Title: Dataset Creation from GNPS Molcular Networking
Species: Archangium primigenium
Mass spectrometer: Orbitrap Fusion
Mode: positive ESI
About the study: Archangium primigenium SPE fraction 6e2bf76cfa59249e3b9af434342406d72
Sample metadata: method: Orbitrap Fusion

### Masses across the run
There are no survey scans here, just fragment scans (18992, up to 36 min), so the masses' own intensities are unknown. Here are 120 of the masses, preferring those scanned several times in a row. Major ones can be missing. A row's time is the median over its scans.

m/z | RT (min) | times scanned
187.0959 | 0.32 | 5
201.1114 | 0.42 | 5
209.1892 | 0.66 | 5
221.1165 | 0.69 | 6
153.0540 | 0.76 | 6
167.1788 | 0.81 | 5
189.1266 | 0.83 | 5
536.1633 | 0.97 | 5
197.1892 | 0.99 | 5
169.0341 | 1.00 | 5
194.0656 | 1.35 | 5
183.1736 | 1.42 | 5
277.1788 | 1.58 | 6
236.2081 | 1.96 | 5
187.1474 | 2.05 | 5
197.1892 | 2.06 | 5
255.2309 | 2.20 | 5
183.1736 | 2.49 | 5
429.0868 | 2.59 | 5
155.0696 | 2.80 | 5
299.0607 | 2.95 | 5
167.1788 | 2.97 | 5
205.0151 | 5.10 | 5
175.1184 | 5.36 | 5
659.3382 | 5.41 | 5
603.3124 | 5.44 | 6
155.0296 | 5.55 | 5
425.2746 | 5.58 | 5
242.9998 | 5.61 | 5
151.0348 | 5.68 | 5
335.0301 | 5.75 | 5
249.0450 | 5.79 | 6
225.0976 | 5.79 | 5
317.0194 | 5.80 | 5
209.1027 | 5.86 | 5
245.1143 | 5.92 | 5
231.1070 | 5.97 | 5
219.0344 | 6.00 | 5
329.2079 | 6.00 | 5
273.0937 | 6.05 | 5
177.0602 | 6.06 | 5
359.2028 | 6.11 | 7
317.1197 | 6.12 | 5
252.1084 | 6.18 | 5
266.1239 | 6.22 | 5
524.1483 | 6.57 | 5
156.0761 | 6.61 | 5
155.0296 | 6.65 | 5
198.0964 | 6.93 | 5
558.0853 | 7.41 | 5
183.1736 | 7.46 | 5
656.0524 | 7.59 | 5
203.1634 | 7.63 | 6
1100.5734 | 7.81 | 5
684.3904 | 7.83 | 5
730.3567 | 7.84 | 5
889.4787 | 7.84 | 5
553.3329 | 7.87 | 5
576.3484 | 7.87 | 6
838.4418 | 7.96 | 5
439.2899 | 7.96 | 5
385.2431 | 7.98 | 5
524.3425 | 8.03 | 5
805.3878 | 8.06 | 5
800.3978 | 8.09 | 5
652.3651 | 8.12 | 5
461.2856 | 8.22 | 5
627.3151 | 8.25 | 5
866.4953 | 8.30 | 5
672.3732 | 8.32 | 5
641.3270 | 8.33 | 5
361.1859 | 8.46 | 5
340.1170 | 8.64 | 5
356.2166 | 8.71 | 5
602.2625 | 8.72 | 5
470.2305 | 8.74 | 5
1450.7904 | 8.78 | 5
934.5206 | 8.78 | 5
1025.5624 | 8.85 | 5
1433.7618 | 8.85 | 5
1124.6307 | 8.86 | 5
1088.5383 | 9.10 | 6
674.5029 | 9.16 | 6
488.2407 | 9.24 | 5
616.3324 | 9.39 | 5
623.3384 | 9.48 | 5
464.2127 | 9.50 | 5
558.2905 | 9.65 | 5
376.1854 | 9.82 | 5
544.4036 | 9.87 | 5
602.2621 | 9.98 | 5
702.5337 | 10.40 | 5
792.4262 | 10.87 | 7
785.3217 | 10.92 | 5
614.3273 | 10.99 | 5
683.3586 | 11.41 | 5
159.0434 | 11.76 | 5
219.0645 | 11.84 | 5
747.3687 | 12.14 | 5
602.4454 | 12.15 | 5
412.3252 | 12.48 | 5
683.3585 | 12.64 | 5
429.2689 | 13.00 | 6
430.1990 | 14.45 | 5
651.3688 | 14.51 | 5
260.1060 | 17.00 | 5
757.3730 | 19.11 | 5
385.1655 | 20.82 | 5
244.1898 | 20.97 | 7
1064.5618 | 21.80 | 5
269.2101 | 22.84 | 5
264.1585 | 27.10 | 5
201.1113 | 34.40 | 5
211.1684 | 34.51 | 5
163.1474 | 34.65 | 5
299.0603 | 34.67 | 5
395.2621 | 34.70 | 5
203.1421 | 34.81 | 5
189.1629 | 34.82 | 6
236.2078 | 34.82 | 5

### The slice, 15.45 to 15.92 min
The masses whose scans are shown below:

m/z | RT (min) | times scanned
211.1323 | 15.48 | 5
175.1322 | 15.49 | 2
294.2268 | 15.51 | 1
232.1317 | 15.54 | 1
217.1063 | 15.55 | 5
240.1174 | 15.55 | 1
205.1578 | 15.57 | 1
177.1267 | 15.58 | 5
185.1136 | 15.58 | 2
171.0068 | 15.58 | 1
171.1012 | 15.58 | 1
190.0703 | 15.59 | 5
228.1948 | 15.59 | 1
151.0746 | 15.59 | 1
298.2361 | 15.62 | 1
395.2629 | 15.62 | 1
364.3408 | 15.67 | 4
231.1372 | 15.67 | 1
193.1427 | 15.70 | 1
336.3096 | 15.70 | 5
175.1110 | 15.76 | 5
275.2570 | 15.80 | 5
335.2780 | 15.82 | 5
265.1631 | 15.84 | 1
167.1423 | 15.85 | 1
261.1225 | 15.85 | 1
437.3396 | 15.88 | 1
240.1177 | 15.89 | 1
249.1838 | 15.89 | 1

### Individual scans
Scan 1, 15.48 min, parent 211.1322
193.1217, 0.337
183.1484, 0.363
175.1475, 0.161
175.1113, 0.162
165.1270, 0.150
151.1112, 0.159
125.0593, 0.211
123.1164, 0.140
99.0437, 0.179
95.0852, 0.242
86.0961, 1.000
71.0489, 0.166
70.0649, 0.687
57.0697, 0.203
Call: Neutral losses: H2O to 193.1217, 2 H2O to 175.1113, CH2O2 to 165.1270, C2H4O2 to 151.1112. Small ions: 165.1270 C11H17O+, 151.1112 C10H15O+, 125.0593 C7H9O2+, 123.1164 C9H15+, 99.0437 C5H7O2+, 95.0852 C7H11+, 86.0961 C5H12N+, 71.0489 C4H7O+, 57.0697 C4H9+. Formula: undetermined. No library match.

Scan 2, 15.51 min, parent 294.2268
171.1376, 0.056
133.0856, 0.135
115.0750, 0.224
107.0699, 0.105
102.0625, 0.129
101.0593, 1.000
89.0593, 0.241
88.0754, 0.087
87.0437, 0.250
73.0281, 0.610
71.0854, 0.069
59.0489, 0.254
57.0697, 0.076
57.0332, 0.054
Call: Likely formula C14H28O5 ([M+NH4]+, ion C14H32NO5+).
Fragment ions:
- 57.0332 C3H5O+
- 57.0697 C4H9+
- 59.0489 C3H7O+
- 71.0854 C5H11+
- 73.0281 C3H5O2+
- 87.0437 C4H7O2+
- 89.0593 C4H9O2+
- 101.0593 C5H9O2+
- 107.0699 C4H11O3+
- 115.0750 C6H11O2+
- 133.0856 C6H13O3+

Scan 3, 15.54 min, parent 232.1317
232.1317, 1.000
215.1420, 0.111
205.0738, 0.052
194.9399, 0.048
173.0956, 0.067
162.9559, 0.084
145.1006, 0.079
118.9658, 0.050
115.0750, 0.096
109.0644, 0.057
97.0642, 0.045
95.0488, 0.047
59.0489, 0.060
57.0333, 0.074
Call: Small ions: 145.1006 C11H13+, 115.0750 C6H11O2+, 109.0644 C7H9O+, 97.0642 C6H9O+, 95.0488 C6H7O+, 59.0489 C3H7O+, 57.0333 C3H5O+. Formula: undetermined. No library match.

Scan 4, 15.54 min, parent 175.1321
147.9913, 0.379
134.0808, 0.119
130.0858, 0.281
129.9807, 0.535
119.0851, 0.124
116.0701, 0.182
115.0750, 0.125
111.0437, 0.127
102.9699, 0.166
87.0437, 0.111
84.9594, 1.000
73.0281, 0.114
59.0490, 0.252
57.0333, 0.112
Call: Likely formula C9H18O3 ([M+H]+, ion C9H19O3+). Some main peaks are unassigned, so the spectrum may be mixed.

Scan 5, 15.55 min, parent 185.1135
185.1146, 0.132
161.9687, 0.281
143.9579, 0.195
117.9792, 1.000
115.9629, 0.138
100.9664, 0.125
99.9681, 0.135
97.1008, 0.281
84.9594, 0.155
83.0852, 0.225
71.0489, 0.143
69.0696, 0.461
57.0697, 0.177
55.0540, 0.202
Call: Small ions: 57.0697 C4H9+. Formula: undetermined. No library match.

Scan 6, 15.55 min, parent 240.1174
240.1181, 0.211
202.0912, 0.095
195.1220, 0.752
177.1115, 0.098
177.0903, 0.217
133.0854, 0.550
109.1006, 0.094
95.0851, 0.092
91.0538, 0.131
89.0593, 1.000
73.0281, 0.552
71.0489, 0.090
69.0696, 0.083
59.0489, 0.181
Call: Small ions: 109.1006 C8H13+, 95.0851 C7H11+, 91.0538 C7H7+, 73.0281 C3H5O2+, 71.0489 C4H7O+, 69.0696 C5H9+, 59.0489 C3H7O+. Formula: undetermined. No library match.

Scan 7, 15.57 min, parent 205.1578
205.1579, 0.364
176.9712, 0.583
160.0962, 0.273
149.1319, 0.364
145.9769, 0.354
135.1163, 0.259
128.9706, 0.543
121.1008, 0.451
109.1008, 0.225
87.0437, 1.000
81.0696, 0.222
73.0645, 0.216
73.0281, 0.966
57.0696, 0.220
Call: Ion formula C14H21O+; adduct and structure open. Some main peaks are unassigned, so the spectrum may be mixed.

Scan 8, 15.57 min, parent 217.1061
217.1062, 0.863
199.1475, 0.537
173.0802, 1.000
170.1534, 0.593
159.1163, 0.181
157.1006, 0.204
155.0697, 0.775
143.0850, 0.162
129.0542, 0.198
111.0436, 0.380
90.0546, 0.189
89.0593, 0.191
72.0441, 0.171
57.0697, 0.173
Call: Tentatively Lactone G (AA-DEG), O=C1CCCCC(=O)OCCOCCO1 or a related isomer (C10H16O5, [M+H]+).
Possible structures for C10H16O5 [M+H]+ (probability):
- Lactone G (AA-DEG), O=C1CCCCC(=O)OCCOCCO1, p=25%
- not listed, p=75%
Fragment ions:
- 57.0697 C4H9+
- 89.0593 C4H9O2+
- 111.0436 C6H7O2+
- 129.0542 C6H9O3+ loss of C4H8O2
- 155.0697 C8H11O3+ loss of C2H6O2
- 173.0802 C8H13O4+ loss of C2H4O
- 217.1062 C10H17O5+ (precursor)

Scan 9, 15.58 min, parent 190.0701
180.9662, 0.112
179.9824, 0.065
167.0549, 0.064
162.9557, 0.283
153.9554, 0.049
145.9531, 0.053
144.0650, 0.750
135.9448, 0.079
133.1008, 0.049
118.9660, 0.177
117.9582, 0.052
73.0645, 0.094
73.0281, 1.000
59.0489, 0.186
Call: Likely formula C7H11NO5 ([M+H]+, ion C7H12NO5+).
Fragment ions:
- 59.0489 C3H7O+
- 73.0281 C3H5O2+
- 73.0645 C4H9O+
- 144.0650 C6H10NO3+ loss of CH2O2

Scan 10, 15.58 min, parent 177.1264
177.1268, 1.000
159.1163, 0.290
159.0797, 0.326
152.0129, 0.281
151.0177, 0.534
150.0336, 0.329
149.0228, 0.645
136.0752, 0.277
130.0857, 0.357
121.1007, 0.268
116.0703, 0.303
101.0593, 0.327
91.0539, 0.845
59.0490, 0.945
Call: Likely formula C12H16O ([M+H]+, ion C12H17O+).

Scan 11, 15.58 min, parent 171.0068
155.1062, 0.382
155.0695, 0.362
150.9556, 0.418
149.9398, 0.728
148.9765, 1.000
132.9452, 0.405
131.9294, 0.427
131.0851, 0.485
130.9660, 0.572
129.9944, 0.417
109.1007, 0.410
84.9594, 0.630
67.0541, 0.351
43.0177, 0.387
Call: Small ions: 43.0177 C2H3O+. Formula: undetermined. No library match.

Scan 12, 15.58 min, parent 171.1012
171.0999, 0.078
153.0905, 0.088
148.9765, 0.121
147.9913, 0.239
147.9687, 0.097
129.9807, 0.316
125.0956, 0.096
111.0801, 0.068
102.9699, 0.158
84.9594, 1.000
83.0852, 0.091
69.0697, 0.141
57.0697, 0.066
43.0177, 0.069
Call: Ion formula C9H15O3+; adduct and structure open. Another ion of the same compound would help confirm this. Some main peaks are unassigned, so the spectrum may be mixed.

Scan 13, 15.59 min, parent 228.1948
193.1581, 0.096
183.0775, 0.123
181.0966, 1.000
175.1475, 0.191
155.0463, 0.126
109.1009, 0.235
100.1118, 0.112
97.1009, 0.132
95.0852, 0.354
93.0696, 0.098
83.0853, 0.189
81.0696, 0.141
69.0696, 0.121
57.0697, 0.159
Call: Likely formula C13H22O2 ([M+NH4]+, ion C13H26NO2+).
Fragment ions:
- 57.0697 C4H9+
- 69.0696 C5H9+
- 81.0696 C6H9+
- 83.0853 C6H11+
- 93.0696 C7H9+
- 95.0852 C7H11+
- 97.1009 C7H13+
- 109.1009 C8H13+
- 175.1475 C13H19+ loss of 2 H2O + NH3
- 193.1581 C13H21O+ loss of H2O + NH3

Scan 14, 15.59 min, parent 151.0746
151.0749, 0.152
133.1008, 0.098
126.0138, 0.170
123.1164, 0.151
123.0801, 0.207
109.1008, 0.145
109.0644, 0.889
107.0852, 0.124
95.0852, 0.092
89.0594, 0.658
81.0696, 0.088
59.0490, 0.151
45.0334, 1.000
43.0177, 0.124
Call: Likely formula C9H10O2 ([M+H]+, ion C9H11O2+).
Fragment ions:
- 43.0177 C2H3O+
- 45.0334 C2H5O+
- 59.0490 C3H7O+ loss of C6H4O
- 81.0696 C6H9+ loss of C3H2O2
- 95.0852 C7H11+ loss of C2O2
- 107.0852 C8H11+ loss of CO2
- 109.0644 C7H9O+ loss of C2H2O
- 123.0801 C8H11O+ loss of CO
- 151.0749 C9H11O2+ (precursor)

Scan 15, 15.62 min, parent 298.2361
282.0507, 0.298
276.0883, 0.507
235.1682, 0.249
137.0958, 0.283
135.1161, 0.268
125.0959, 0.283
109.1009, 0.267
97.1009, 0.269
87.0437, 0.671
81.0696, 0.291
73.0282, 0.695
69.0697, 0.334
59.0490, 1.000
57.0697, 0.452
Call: Ion formula C17H32NO3+; adduct and structure open.
Fragment ions:
- 57.0697 C4H9+
- 59.0490 C3H7O+
- 69.0697 C5H9+
- 73.0282 C3H5O2+
- 81.0696 C6H9+
- 87.0437 C4H7O2+
- 97.1009 C7H13+
- 109.1009 C8H13+
- 125.0959 C8H13O+
- 135.1161 C10H15+
- 137.0958 C9H13O+
- 235.1682 C15H23O2+

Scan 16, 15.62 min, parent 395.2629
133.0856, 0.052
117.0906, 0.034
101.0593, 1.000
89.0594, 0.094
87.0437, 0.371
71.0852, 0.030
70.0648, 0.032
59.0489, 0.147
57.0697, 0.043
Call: Likely formula C19H38O8 ([M+H]+, ion C19H39O8+).
Fragment ions:
- 57.0697 C4H9+
- 59.0489 C3H7O+
- 87.0437 C4H7O2+
- 89.0594 C4H9O2+
- 101.0593 C5H9O2+
- 133.0856 C6H13O3+

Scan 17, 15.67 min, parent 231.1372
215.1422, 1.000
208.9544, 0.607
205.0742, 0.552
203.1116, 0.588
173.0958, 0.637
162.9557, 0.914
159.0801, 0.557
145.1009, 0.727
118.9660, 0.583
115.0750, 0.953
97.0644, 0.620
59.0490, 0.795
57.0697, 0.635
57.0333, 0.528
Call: Best ion formula, uncertain: C15H19O2+.
Fragment ions:
- 57.0333 C3H5O+
- 57.0697 C4H9+
- 59.0490 C3H7O+
- 97.0644 C6H9O+
- 115.0750 C6H11O2+
- 145.1009 C11H13+ loss of C4H6O2
- 159.0801 C11H11O+ loss of C4H8O
- 173.0958 C12H13O+ loss of C3H6O

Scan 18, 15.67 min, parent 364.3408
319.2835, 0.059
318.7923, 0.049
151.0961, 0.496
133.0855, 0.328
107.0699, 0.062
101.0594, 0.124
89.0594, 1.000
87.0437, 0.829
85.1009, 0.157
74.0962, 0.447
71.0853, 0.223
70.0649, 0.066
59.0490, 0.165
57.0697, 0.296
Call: Best ion formula, uncertain: C20H46NO4+.
Fragment ions:
- 57.0697 C4H9+
- 59.0490 C3H7O+
- 71.0853 C5H11+
- 85.1009 C6H13+
- 87.0437 C4H7O2+
- 101.0594 C5H9O2+
- 107.0699 C4H11O3+
- 151.0961 C6H15O4+
- 319.2835 C18H39O4+ loss of C2H7N

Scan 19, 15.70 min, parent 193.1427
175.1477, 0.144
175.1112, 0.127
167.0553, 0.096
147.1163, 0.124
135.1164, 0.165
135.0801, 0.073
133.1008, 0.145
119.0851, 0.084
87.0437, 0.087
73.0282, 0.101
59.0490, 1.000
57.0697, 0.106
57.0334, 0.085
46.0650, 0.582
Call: Likely formula C9H20O4 ([M+H]+, ion C9H21O4+).

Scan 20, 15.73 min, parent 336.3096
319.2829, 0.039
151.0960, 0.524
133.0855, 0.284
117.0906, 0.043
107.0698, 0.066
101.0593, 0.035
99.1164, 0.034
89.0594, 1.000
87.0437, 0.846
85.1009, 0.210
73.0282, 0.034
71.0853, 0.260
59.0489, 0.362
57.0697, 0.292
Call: Tentatively Triethylene Glycol Monododecyl Ether, CCCCCCCCCCCCOCCOCCOCCO or a related isomer (C18H38O4, [M+NH4]+). Class: Organooxygen compounds.
Fragment ions:
- 57.0697 C4H9+
- 59.0489 C3H7O+
- 71.0853 C5H11+
- 85.1009 C6H13+
- 87.0437 C4H7O2+
- 107.0698 C4H11O3+
- 117.0906 C6H13O2+
- 151.0960 C6H15O4+

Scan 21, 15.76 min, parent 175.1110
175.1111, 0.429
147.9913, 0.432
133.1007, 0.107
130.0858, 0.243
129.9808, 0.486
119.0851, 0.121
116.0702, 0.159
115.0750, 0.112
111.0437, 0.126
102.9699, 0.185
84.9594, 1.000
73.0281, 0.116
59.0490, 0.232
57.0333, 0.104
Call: Best ion formula, uncertain: C12H15O+. The call may need more than this one scan. Some main peaks are unassigned, so the spectrum may be mixed.

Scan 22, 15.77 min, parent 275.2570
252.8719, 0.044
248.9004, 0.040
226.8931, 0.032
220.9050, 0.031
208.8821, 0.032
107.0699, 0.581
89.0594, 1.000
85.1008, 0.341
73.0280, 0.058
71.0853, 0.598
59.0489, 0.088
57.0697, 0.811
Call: Likely 2-(2-dodecoxyethoxy)ethanol, CCCCCCCCCCCCOCCOCCO or a close isomer (C16H34O3, [M+H]+). Class: Organooxygen compounds.
Fragment ions:
- 57.0697 C4H9+
- 59.0489 C3H7O+
- 71.0853 C5H11+
- 73.0280 C3H5O2+
- 85.1008 C6H13+
- 107.0699 C4H11O3+

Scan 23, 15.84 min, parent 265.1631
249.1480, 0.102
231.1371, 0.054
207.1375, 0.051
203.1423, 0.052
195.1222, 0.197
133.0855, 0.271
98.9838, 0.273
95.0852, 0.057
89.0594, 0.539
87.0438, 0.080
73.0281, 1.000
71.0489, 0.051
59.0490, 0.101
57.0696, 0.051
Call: Likely formula C12H24O6 ([M+H]+, ion C12H25O6+).
Fragment ions:
- 57.0696 C4H9+
- 59.0490 C3H7O+
- 71.0489 C4H7O+
- 73.0281 C3H5O2+
- 87.0438 C4H7O2+
- 89.0594 C4H9O2+
- 95.0852 C7H11+
- 133.0855 C6H13O3+
- 195.1222 C8H19O5+ loss of C4H6O

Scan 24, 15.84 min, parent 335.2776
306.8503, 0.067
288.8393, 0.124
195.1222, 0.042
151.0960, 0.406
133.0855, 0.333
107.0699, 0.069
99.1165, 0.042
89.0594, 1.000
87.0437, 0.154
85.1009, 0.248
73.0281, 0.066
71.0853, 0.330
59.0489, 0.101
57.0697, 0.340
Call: Tentatively 2-[2-[2-(2-decoxyethoxy)ethoxy]ethoxy]ethanol, CCCCCCCCCCOCCOCCOCCOCCO or a related isomer (C18H38O5, [M+H]+). Class: Organooxygen compounds.
Fragment ions:
- 57.0697 C4H9+
- 59.0489 C3H7O+
- 71.0853 C5H11+
- 73.0281 C3H5O2+
- 85.1009 C6H13+
- 87.0437 C4H7O2+
- 99.1165 C7H15+
- 107.0699 C4H11O3+
- 151.0960 C6H15O4+
- 195.1222 C8H19O5+

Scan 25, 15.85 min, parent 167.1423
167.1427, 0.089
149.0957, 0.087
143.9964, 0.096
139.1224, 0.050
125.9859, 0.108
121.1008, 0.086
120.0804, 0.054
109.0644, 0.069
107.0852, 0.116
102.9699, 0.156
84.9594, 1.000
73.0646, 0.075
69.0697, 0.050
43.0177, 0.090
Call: Likely formula C11H18O ([M+H]+, ion C11H19O+). Some main peaks are unassigned, so the spectrum may be mixed.

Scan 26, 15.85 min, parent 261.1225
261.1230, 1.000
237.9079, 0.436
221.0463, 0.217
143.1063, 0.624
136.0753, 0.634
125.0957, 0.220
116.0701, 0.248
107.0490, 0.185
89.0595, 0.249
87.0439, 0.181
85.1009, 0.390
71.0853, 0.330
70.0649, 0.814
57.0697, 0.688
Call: Likely cyclo(tyrosyl-prolyl), O=C1NC(Cc2ccc(O)cc2)C(=O)N2CCCC12 or a close isomer (C14H16N2O3, [M+H]+).
Fragment ions:
- 57.0697 C4H9+
- 70.0649 C4H8N+
- 71.0853 C5H11+
- 85.1009 C6H13+
- 87.0439 C4H7O2+
- 107.0490 C7H7O+
- 116.0701 C5H10NO2+
- 125.0957 C8H13O+
- 136.0753 C8H10NO+
- 261.1230 C14H17N2O3+ (precursor)

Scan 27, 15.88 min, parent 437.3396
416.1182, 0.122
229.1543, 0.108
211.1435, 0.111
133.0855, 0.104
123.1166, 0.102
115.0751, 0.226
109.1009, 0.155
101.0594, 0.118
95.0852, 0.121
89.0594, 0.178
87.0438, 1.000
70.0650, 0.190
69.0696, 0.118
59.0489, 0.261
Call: Small ions: 133.0855 C6H13O3+, 123.1166 C9H15+, 115.0751 C6H11O2+, 109.1009 C8H13+, 101.0594 C5H9O2+, 95.0852 C7H11+, 89.0594 C4H9O2+, 87.0438 C4H7O2+, 70.0650 C4H8N+, 69.0696 C5H9+, 59.0489 C3H7O+. Formula: undetermined. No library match.

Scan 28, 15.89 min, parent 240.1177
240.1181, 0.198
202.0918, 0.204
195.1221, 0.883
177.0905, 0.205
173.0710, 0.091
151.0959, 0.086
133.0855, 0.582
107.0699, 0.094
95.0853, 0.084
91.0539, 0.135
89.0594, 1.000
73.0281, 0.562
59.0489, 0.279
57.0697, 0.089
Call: Small ions: 107.0699 C4H11O3+, 95.0853 C7H11+, 91.0539 C7H7+, 73.0281 C3H5O2+, 59.0489 C3H7O+, 57.0697 C4H9+. Formula: undetermined. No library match.

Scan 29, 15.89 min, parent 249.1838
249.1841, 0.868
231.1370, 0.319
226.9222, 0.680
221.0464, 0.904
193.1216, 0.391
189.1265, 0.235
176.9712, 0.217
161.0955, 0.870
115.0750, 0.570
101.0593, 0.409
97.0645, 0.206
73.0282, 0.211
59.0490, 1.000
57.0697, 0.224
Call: Best ion formula, uncertain: C16H25O2+.
Fragment ions:
- 57.0697 C4H9+
- 59.0490 C3H7O+
- 73.0282 C3H5O2+
- 97.0645 C6H9O+
- 101.0593 C5H9O2+
- 115.0750 C6H11O2+
- 161.0955 C11H13O+ loss of C5H12O
- 189.1265 C13H17O+ loss of C3H8O
- 193.1216 C12H17O2+ loss of C4H8
- 249.1841 C16H25O2+ (precursor)

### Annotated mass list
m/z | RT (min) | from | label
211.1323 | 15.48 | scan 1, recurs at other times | unassigned (perhaps background, or a peak's tail)
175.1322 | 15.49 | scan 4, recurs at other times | probably C9H18O3 [M+H]+ (the spectrum may be mixed) (perhaps background, or a peak's tail)
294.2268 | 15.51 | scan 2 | probably C14H28O5 [M+NH4]+
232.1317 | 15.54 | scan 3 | unassigned
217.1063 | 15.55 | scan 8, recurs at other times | tentatively Lactone G (AA-DEG) or an isomer, C10H16O5 [M+H]+, usually a lab contaminant (perhaps background, or a peak's tail)
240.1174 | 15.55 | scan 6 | unassigned
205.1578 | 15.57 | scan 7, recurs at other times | probably C14H21O+ (the spectrum may be mixed) (perhaps background, or a peak's tail)
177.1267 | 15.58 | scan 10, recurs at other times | probably C12H16O [M+H]+ (perhaps background, or a peak's tail)
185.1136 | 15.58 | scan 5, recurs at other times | unassigned (perhaps background, or a peak's tail)
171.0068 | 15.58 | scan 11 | unassigned
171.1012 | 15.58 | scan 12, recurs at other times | probably C9H15O3+ (the spectrum may be mixed) (perhaps background, or a peak's tail)
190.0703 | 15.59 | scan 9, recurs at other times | probably C7H11NO5 [M+H]+ (perhaps background, or a peak's tail)
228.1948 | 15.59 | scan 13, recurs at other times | probably C13H22O2 [M+NH4]+ (perhaps background, or a peak's tail)
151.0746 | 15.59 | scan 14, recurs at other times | probably C9H10O2 [M+H]+ (perhaps background, or a peak's tail)
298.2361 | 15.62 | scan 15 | C17H32NO3+
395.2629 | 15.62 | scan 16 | probably C19H38O8 [M+H]+
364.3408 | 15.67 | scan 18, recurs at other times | tentatively C20H46NO4+ (perhaps background, or a peak's tail)
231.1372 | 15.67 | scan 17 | tentatively C15H19O2+
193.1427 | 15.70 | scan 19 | probably C9H20O4 [M+H]+
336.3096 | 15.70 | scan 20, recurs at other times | tentatively Triethylene Glycol Monododecyl Ether or an isomer, C18H38O4 [M+NH4]+, usually a lab contaminant (perhaps background, or a peak's tail)
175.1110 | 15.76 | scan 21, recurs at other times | tentatively C12H15O+ (the spectrum may be mixed) (perhaps background, or a peak's tail)
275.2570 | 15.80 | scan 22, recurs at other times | likely 2-(2-dodecoxyethoxy)ethanol or an isomer, C16H34O3 [M+H]+, usually a lab contaminant (perhaps background, or a peak's tail)
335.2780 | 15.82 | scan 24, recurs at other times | tentatively 2-[2-[2-(2-decoxyethoxy)ethoxy]ethoxy]ethanol or an isomer, C18H38O5 [M+H]+, usually a lab contaminant (perhaps background, or a peak's tail)
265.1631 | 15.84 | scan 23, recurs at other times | probably C12H24O6 [M+H]+ (perhaps background, or a peak's tail)
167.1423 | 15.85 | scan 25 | probably C11H18O [M+H]+ (the spectrum may be mixed)
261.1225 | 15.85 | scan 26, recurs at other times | likely cyclo(tyrosyl-prolyl) or an isomer, C14H16N2O3 [M+H]+ (perhaps background, or a peak's tail)
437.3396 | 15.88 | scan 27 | unassigned
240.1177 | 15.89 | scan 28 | unassigned
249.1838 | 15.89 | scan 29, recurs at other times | tentatively C16H25O2+ (perhaps background, or a peak's tail)